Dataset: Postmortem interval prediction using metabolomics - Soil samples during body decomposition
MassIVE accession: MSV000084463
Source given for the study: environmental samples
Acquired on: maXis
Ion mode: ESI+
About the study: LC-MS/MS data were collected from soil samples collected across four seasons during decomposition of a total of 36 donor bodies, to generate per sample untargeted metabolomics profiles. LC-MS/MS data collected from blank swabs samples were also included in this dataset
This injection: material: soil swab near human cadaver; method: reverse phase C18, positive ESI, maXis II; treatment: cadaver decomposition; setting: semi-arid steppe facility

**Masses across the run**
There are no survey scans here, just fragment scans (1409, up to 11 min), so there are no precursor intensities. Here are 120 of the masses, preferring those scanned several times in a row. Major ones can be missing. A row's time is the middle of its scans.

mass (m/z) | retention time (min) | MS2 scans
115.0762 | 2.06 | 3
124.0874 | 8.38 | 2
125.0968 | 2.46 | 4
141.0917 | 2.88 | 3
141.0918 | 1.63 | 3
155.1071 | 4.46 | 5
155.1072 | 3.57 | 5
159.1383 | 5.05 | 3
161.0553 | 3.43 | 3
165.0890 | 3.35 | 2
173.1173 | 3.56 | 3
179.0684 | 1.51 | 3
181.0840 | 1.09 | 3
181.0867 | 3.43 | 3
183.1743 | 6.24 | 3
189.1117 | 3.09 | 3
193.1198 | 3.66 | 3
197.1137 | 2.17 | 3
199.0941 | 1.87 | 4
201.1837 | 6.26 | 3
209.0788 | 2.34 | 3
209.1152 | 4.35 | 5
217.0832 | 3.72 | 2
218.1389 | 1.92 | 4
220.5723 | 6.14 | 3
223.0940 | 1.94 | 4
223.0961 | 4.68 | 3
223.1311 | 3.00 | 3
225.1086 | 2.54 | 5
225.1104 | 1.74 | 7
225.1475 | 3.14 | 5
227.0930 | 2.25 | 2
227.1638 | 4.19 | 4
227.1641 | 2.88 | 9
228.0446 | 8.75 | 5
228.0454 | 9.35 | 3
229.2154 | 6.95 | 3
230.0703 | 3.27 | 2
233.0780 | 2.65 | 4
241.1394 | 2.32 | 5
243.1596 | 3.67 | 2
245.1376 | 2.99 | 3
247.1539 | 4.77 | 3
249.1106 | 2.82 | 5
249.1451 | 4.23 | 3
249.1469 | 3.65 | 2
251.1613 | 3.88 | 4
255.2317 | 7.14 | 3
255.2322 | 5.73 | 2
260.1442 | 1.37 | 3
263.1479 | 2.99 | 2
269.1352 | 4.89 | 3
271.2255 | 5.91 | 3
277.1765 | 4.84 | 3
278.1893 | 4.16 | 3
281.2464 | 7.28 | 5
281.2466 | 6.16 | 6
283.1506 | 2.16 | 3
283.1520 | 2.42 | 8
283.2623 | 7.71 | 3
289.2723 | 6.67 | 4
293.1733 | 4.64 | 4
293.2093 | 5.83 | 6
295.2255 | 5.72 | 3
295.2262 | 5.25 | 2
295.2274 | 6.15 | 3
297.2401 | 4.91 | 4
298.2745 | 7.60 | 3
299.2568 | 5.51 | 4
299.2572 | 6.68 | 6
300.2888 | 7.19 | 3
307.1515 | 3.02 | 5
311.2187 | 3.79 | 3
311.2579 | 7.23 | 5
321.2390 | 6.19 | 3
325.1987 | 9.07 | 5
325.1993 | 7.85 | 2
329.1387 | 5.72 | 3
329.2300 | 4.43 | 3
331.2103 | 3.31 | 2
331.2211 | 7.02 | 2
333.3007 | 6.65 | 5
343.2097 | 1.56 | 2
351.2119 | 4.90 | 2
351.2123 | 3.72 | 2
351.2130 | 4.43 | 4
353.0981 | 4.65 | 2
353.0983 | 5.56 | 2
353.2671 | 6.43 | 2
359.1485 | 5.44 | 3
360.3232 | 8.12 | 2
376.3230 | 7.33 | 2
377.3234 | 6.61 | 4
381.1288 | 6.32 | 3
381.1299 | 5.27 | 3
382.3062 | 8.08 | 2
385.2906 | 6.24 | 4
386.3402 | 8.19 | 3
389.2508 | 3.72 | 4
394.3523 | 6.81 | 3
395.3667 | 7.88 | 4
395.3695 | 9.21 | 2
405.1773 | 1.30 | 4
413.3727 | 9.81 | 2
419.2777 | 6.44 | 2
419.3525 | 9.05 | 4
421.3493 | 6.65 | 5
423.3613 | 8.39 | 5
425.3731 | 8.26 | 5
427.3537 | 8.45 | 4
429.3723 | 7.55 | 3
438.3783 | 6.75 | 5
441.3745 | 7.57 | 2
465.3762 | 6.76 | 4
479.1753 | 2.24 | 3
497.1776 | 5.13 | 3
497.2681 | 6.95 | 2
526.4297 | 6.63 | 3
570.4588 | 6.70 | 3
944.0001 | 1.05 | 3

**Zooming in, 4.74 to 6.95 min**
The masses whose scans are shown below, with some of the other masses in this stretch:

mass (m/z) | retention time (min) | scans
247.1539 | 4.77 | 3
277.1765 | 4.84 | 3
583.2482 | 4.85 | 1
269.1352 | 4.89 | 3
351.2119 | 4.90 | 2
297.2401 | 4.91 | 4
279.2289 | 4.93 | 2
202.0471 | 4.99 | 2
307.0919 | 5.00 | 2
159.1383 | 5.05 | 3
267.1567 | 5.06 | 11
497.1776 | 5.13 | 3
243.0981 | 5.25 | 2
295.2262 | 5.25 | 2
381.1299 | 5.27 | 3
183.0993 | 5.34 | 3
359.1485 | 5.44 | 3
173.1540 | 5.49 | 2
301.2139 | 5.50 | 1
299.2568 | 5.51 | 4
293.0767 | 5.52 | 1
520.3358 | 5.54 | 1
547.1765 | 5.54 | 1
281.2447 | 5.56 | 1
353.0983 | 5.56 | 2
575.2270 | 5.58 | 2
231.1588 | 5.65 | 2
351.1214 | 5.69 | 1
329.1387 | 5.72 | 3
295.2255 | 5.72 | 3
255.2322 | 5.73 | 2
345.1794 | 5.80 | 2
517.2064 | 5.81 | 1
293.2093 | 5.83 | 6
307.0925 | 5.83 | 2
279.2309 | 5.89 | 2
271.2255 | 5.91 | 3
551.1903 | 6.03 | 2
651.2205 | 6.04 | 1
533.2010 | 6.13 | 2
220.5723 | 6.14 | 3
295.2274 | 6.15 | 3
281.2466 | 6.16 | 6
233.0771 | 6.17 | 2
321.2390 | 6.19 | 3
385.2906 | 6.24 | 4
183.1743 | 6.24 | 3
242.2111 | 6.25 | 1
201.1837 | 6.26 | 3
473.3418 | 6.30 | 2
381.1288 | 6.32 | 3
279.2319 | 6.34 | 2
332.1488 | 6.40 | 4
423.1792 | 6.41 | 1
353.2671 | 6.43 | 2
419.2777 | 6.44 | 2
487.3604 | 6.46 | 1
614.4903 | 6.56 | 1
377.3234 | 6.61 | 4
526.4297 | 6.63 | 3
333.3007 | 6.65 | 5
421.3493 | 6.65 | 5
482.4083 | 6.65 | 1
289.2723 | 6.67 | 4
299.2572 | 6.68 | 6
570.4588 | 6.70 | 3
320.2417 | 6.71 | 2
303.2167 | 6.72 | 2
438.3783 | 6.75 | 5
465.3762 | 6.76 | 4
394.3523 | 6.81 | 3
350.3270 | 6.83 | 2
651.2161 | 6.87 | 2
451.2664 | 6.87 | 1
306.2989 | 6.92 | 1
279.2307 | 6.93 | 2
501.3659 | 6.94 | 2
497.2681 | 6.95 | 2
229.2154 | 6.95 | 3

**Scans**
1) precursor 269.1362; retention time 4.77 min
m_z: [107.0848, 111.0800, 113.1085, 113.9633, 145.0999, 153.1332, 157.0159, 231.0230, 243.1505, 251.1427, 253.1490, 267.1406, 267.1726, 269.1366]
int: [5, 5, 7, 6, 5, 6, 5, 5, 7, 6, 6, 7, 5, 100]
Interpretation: Composition C12H22NaO5+; not identified further. Another ion of the same compound would help confirm this.

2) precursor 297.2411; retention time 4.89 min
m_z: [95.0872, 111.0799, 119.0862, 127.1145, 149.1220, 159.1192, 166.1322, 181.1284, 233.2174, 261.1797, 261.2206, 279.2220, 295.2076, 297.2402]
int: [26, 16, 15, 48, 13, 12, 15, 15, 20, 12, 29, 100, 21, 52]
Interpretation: Composition C18H33O3+; not identified further. This scan alone may not settle the call. Some main peaks are unassigned, so the spectrum may be mixed.

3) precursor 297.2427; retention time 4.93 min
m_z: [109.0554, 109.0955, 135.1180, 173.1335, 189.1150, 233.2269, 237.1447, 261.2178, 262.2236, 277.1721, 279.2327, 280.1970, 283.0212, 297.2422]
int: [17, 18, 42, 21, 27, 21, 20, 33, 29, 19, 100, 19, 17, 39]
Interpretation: Tentative composition C18H33O3+. Some main peaks are unassigned, so the spectrum may be mixed.

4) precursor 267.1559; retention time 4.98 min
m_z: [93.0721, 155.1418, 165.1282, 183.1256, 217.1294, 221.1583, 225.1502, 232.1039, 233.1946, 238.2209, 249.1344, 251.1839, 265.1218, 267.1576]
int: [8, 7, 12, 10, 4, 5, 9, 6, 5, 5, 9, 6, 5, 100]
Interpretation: Tentative composition C15H23O4+. This scan alone may not settle the call.

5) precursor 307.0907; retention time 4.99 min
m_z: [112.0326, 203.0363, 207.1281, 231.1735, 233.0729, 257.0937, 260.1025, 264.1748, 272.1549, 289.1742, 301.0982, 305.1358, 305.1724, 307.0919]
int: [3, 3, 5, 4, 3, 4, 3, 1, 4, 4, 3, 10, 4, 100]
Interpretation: Tentative composition C17H16NaO4+. Another ion of the same compound would help confirm this.

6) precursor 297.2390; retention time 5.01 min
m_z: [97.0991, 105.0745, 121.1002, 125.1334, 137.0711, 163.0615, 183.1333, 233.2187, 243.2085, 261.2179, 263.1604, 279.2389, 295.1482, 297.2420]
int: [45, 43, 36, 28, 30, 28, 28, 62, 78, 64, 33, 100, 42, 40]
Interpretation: Tentative composition C18H33O3+. This scan alone may not settle the call. Some main peaks are unassigned, so the spectrum may be mixed.

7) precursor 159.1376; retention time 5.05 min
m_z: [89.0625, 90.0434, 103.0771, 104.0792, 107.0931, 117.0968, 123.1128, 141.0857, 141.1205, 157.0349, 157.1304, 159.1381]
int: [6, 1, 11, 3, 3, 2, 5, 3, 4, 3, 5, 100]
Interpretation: Composition C9H19O2+; not identified further. This scan alone may not settle the call.

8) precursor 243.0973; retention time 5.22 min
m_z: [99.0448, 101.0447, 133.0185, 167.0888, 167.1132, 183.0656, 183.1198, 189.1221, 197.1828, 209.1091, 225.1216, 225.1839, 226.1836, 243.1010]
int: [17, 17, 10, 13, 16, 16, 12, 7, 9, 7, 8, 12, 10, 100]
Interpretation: Composition C13H16NaO3+; not identified further. Another ion of the same compound would help confirm this.

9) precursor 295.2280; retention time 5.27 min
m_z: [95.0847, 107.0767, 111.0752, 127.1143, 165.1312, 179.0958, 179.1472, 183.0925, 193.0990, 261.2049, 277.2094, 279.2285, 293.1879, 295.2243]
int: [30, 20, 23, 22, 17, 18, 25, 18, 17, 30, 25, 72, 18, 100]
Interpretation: Composition C18H31O3+; not identified further. This scan alone may not settle the call. Some main peaks are unassigned, so the spectrum may be mixed.

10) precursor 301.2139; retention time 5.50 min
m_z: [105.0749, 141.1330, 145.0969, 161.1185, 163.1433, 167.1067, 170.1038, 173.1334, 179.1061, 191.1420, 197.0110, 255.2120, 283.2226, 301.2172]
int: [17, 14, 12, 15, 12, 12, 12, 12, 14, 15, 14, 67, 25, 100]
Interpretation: Tentative composition C20H29O2+.

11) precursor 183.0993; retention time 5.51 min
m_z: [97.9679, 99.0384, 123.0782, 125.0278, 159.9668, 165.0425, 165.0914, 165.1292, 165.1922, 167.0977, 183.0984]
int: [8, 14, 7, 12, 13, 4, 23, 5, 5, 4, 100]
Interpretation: Losses from the precursor: C2H4O2 to 123.0782.

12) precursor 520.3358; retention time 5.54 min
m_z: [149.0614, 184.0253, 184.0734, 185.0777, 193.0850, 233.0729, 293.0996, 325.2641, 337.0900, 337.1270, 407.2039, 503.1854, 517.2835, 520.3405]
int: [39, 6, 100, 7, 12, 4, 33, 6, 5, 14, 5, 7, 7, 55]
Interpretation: Tentative composition C26H51NO7P+. Estimated probability 0.63. Class: Glycerophospholipids.
Peak formulas, by exact mass: 149.0614 C9H9O2+ | 184.0734 C5H15NO4P+ | 193.0850 C11H13O3+ | 520.3405 C26H51NO7P+ precursor

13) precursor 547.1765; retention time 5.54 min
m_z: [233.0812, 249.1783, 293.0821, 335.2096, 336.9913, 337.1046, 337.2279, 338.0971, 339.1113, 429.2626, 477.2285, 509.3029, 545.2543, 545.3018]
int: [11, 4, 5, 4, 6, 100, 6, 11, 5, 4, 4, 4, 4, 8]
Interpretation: Ranked ion formulas (unconfirmed): C22H31N2O14+ 0.11.

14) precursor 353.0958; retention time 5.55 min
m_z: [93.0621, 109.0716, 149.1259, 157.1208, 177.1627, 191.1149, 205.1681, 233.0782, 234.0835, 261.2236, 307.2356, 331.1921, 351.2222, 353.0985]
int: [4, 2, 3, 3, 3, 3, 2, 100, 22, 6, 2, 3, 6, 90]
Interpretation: Likely formula C18H18O6 ([M+Na]+, ion C18H18NaO6+). This scan alone may not settle the call. Estimated probability 0.82.
Structure candidates for C18H18O6 [M+Na]+, most likely first: O=C(OCCOCCOC(=O)c1ccccc1O)c1ccccc1 (in silico) (0.18) | other (0.82)

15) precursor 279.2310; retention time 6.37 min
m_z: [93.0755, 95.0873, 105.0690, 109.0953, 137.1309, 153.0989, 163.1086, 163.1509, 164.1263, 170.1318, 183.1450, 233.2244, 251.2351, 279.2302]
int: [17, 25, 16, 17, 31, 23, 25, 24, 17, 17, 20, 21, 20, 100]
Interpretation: Tentative composition C18H31O2+. Some main peaks are unassigned, so the spectrum may be mixed.

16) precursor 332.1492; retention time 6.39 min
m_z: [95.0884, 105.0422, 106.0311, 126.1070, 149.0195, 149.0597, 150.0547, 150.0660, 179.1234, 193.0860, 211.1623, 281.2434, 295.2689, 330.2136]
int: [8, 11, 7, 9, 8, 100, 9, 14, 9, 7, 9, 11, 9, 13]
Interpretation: Composition C18H22NO5+; not identified further. This scan alone may not settle the call. Estimated probability 0.96.
Peak formulas, by exact mass: 149.0597 C9H9O2+ | 150.0547 C8H8NO2+ | 193.0860 C11H13O3+

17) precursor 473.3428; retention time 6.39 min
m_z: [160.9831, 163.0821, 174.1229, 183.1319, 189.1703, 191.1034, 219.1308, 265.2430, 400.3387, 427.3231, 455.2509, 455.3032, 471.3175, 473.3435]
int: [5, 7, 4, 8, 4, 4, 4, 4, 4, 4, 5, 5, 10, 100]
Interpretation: Tentative composition C24H50NaO7+. Another ion of the same compound would help confirm this.

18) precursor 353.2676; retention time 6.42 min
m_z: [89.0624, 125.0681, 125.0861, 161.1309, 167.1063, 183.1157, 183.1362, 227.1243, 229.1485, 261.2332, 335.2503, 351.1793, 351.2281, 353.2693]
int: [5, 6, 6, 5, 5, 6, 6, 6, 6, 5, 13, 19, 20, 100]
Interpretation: Composition C21H37O4+; not identified further. This scan alone may not settle the call.

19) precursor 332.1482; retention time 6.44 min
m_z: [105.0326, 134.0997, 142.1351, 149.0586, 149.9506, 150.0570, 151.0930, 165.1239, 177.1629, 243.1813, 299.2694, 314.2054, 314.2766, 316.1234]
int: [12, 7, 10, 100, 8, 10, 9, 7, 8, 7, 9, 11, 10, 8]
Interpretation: Tentative composition C18H22NO5+. Estimated probability 0.83.
Peak formulas, by exact mass: 105.0326 C7H5O+ | 149.0586 C9H9O2+

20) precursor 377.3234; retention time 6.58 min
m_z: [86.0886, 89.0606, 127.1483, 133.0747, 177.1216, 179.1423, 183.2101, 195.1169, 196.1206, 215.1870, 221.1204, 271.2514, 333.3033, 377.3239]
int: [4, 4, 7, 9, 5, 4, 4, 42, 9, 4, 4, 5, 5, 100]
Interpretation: Composition C21H45O5+; not identified further. This scan alone may not settle the call.

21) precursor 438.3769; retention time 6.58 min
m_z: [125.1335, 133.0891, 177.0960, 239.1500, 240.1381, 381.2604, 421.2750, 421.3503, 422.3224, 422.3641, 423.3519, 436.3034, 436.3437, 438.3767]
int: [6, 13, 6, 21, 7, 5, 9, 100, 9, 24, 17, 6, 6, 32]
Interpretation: Likely formula C23H48O6 ([M+NH4]+, ion C23H52NO6+). This scan alone may not settle the call. Estimated probability 0.71.
Structure candidates for C23H48O6 [M+NH4]+, most likely first: 2-[2-[2-[2-(2-tridecoxyethoxy)ethoxy]ethoxy]ethoxy]ethanol, CCCCCCCCCCCCCOCCOCCOCCOCCOCCO (0.10) | CC(C)CCCCCCCCCCOCCOCCOCCOCCOCCO (0.03) | other (0.87)
Peak formulas, by exact mass: 125.1335 C9H17+ | 239.1500 C10H23O6+ | 421.3503 C23H49O6+ (loss of NH3) | 438.3767 C23H52NO6+ precursor

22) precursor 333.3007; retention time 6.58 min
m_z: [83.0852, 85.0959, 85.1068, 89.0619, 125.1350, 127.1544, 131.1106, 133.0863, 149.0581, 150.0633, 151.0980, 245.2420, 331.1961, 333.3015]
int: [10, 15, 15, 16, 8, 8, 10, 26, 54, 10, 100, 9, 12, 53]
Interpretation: Tentative composition C19H41O4+.

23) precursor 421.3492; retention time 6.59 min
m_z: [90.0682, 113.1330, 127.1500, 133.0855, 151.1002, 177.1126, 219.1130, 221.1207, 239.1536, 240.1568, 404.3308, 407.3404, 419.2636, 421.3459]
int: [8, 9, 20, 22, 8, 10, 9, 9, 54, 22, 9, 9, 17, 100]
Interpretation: Small ions: 113.1330 C8H17+.

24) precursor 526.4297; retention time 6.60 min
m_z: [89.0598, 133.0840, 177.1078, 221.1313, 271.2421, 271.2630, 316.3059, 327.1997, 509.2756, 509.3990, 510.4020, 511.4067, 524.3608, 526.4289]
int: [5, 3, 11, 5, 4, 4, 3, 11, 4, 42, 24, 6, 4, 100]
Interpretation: Tentative composition C27H60NO8+. Estimated probability 0.90. Class: Organooxygen compounds. This scan alone may not settle the call.
Peak formulas, by exact mass: 271.2421 C20H31+ | 271.2630 C17H35O2+ | 327.1997 C14H31O8+ | 509.3990 C27H57O8+ (loss of NH3) | 510.4020 C26H56NO8+ (loss of CH4) | 526.4289 C27H60NO8+ precursor

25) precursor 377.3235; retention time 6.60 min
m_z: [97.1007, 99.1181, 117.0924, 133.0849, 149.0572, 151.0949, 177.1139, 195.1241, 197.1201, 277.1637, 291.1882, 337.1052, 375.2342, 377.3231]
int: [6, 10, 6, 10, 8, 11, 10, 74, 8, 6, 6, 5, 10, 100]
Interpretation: Likely formula C21H44O5 ([M+H]+, ion C21H45O5+). This scan alone may not settle the call. Estimated probability 0.82.
Structure candidates for C21H44O5 [M+H]+, most likely first: 2-[2-[2-(2-tridecoxyethoxy)ethoxy]ethoxy]ethanol, CCCCCCCCCCCCCOCCOCCOCCOCCO (0.31) | 1-[2-[2-[2-(2-pentoxyethoxy)ethoxy]ethoxy]ethoxy]octane, CCCCCCCCOCCOCCOCCOCCOCCCCC (0.04) | 1-[2-[2-[2-(2-hexoxyethoxy)ethoxy]ethoxy]ethoxy]heptane, CCCCCCCOCCOCCOCCOCCOCCCCCC (0.04) | 2-[2-[2-(2-tridecan-7-yloxyethoxy)ethoxy]ethoxy]ethanol, CCCCCCC(CCCCCC)OCCOCCOCCOCCO (0.03) | other (0.58)
Peak formulas, by exact mass: 97.1007 C7H13+ | 99.1181 C7H15+ | 117.0924 C6H13O2+ | 151.0949 C6H15O4+ | 195.1241 C8H19O5+ | 377.3231 C21H45O5+ precursor

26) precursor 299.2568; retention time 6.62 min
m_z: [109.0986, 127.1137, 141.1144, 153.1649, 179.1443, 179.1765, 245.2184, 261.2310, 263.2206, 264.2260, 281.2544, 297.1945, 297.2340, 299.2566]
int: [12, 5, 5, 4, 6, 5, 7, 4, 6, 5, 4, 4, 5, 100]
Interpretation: Tentative composition C18H35O3+. This scan alone may not settle the call.

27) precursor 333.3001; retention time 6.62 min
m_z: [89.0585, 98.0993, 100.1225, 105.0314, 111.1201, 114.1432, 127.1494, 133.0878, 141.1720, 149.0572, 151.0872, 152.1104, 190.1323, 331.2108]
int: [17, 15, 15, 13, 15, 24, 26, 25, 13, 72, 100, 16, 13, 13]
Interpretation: Small ions: 127.1494 C9H19+, 89.0585 C4H9O2+.

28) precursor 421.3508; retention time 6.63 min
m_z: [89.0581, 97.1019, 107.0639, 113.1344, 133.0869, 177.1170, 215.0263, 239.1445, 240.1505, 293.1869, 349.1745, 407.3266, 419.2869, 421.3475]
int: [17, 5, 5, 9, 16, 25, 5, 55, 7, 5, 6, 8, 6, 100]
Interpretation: Tentative composition C23H49O6+. This scan alone may not settle the call.

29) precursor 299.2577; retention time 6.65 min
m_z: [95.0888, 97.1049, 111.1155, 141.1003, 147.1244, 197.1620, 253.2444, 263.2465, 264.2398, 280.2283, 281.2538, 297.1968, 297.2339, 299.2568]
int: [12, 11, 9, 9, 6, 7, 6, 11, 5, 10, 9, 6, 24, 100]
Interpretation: Tentative composition C18H35O3+. This scan alone may not settle the call.

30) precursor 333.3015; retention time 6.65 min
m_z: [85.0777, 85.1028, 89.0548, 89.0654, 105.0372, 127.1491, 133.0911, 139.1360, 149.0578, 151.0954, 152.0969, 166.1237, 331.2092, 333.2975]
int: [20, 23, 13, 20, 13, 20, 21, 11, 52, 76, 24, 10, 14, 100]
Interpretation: Tentative composition C19H41O4+. This scan alone may not settle the call.

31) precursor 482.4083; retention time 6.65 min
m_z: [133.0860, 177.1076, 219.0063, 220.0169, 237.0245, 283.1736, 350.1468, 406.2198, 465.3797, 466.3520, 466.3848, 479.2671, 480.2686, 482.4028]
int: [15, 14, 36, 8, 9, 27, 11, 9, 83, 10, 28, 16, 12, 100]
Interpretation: Tentative composition C25H56NO7+. This scan alone may not settle the call.

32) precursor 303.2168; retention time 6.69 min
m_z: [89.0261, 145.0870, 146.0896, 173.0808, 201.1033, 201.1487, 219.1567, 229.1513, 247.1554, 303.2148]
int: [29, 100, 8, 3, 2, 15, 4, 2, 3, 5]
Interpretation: [M+H]+ of C16H30O5, probably dibutyl 2-butoxybutanedioate, CCCCOC(=O)CC(OCCCC)C(=O)OCCCC. Estimated probability 0.72.
Structure candidates for C16H30O5 [M+H]+, most likely first: dibutyl 2-butoxybutanedioate, CCCCOC(=O)CC(OCCCC)C(=O)OCCCC (0.72) | bis(2-methylpropyl) 2-(2-methylpropoxy)butanedioate, CC(C)COC(=O)CC(OCC(C)C)C(=O)OCC(C)C (0.03) | other (0.25)
Peak formulas, by exact mass: 145.0870 C7H13O3+ | 201.1487 C11H21O3+ | 219.1567 C11H23O4+ (loss of C5H8O) | 303.2148 C16H31O5+ precursor

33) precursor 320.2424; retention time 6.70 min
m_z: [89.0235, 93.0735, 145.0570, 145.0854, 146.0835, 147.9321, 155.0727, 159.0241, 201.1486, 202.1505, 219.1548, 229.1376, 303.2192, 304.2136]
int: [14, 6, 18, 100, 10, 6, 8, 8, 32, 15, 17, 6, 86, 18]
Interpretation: Elutes with scan 32, and the two masses fit one molecule, C16H30O5, as [M+H]+ there and [M+NH4]+ here. The ion is then C16H34NO5+.
Peak formulas, by exact mass: 89.0235 C3H5O3+ | 145.0854 C7H13O3+ | 201.1486 C11H21O3+ | 303.2192 C16H31O5+ (loss of NH3) | 304.2136 C15H30NO5+ (loss of CH4)

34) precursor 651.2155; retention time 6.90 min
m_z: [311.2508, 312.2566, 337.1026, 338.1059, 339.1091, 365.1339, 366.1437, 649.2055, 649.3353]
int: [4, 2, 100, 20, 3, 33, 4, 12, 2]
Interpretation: Composition C36H36NaO10+; not identified further. Estimated probability 0.98.

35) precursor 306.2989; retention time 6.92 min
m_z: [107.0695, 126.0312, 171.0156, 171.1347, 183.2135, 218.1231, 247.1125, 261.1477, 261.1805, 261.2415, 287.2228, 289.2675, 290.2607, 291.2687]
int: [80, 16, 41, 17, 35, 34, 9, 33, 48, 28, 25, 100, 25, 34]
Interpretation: Losses from the precursor: C2H7N to 261.2415. Small ions: 107.0695 C4H11O3+.

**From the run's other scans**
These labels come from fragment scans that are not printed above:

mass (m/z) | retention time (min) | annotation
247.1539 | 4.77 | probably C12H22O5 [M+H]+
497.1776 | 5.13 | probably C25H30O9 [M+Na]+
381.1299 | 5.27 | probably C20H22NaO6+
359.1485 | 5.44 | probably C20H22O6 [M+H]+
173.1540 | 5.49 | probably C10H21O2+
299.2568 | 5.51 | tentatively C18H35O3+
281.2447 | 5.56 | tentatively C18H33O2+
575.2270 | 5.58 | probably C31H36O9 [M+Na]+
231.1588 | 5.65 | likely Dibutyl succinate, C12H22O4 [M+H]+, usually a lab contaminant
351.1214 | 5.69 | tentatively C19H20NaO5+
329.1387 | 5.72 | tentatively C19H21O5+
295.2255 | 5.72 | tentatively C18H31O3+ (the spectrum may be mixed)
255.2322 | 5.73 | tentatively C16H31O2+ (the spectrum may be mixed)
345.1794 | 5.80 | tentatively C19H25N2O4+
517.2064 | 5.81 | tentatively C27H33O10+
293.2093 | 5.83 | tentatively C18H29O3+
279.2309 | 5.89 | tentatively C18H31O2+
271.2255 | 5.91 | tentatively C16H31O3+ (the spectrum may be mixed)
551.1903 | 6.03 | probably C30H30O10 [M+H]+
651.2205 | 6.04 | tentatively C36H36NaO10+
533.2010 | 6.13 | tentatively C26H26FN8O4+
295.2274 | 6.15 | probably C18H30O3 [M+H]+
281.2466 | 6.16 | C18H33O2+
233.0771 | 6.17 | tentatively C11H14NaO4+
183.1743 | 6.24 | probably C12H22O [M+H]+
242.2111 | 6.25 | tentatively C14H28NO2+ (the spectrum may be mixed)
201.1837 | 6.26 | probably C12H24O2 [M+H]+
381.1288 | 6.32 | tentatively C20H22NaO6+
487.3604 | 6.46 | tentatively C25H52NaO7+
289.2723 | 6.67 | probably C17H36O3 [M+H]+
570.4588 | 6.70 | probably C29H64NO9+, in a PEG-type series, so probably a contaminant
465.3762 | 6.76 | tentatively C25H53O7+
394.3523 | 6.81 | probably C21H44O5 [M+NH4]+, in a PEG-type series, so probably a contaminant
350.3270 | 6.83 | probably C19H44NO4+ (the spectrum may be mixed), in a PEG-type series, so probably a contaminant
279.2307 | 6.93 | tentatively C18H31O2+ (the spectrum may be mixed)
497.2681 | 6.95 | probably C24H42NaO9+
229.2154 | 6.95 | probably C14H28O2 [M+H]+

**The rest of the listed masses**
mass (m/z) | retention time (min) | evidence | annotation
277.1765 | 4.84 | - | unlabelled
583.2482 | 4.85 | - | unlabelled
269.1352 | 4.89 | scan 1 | probably C12H22NaO5+
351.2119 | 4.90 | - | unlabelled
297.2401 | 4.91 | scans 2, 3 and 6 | probably C18H33O3+ (the spectrum may be mixed)
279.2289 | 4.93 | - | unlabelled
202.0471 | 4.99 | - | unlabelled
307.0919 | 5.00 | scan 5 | tentatively C17H16NaO4+
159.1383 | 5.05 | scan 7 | probably C9H19O2+
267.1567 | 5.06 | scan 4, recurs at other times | tentatively C15H23O4+ (perhaps background, or a peak's tail)
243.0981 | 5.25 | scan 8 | probably C13H16NaO3+
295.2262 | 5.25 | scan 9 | probably C18H31O3+ (the spectrum may be mixed)
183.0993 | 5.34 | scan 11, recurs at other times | unlabelled (perhaps background, or a peak's tail)
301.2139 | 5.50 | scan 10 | tentatively C20H29O2+
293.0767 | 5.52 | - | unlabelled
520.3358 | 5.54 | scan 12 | tentatively C26H51NO7P+
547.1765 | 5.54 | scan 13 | unlabelled
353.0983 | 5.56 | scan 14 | probably C18H18O6 [M+Na]+
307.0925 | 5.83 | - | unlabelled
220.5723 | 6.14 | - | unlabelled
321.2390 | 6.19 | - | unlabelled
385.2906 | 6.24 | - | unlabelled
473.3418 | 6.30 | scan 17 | tentatively C24H50NaO7+
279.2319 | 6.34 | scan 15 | tentatively C18H31O2+ (the spectrum may be mixed)
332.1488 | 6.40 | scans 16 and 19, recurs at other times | probably C18H22NO5+ (perhaps background, or a peak's tail)
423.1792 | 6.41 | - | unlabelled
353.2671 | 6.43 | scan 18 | probably C21H37O4+
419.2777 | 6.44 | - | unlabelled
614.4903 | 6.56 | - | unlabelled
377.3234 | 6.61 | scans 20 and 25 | probably C21H44O5 [M+H]+
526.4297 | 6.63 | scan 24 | tentatively C27H60NO8+, in a PEG-type series, so probably a contaminant
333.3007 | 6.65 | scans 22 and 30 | tentatively C19H41O4+
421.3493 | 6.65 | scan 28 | tentatively C23H49O6+
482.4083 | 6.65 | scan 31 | tentatively C25H56NO7+
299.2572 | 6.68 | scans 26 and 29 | tentatively C18H35O3+
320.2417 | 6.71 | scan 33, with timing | probably [M+NH4]+ of the molecule that gives 303.2167 (likely dibutyl 2-butoxybutanedioate), usually a lab contaminant
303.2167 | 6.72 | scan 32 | likely dibutyl 2-butoxybutanedioate, C16H30O5 [M+H]+, usually a lab contaminant
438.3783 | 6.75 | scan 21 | probably C23H48O6 [M+NH4]+, in a PEG-type series, so probably a contaminant
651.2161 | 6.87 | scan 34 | C36H36NaO10+
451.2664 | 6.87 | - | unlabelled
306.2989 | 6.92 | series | likely a PEG-type polymer or detergent, in a series 44.026 Da apart in neutral mass
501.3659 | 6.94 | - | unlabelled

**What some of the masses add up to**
- At 6.72 min, 2 masses probably come from one molecule, likely dibutyl 2-butoxybutanedioate (C16H30O5), usually a lab contaminant: 303.2167 [M+H]+ and 320.2417 [M+NH4]+.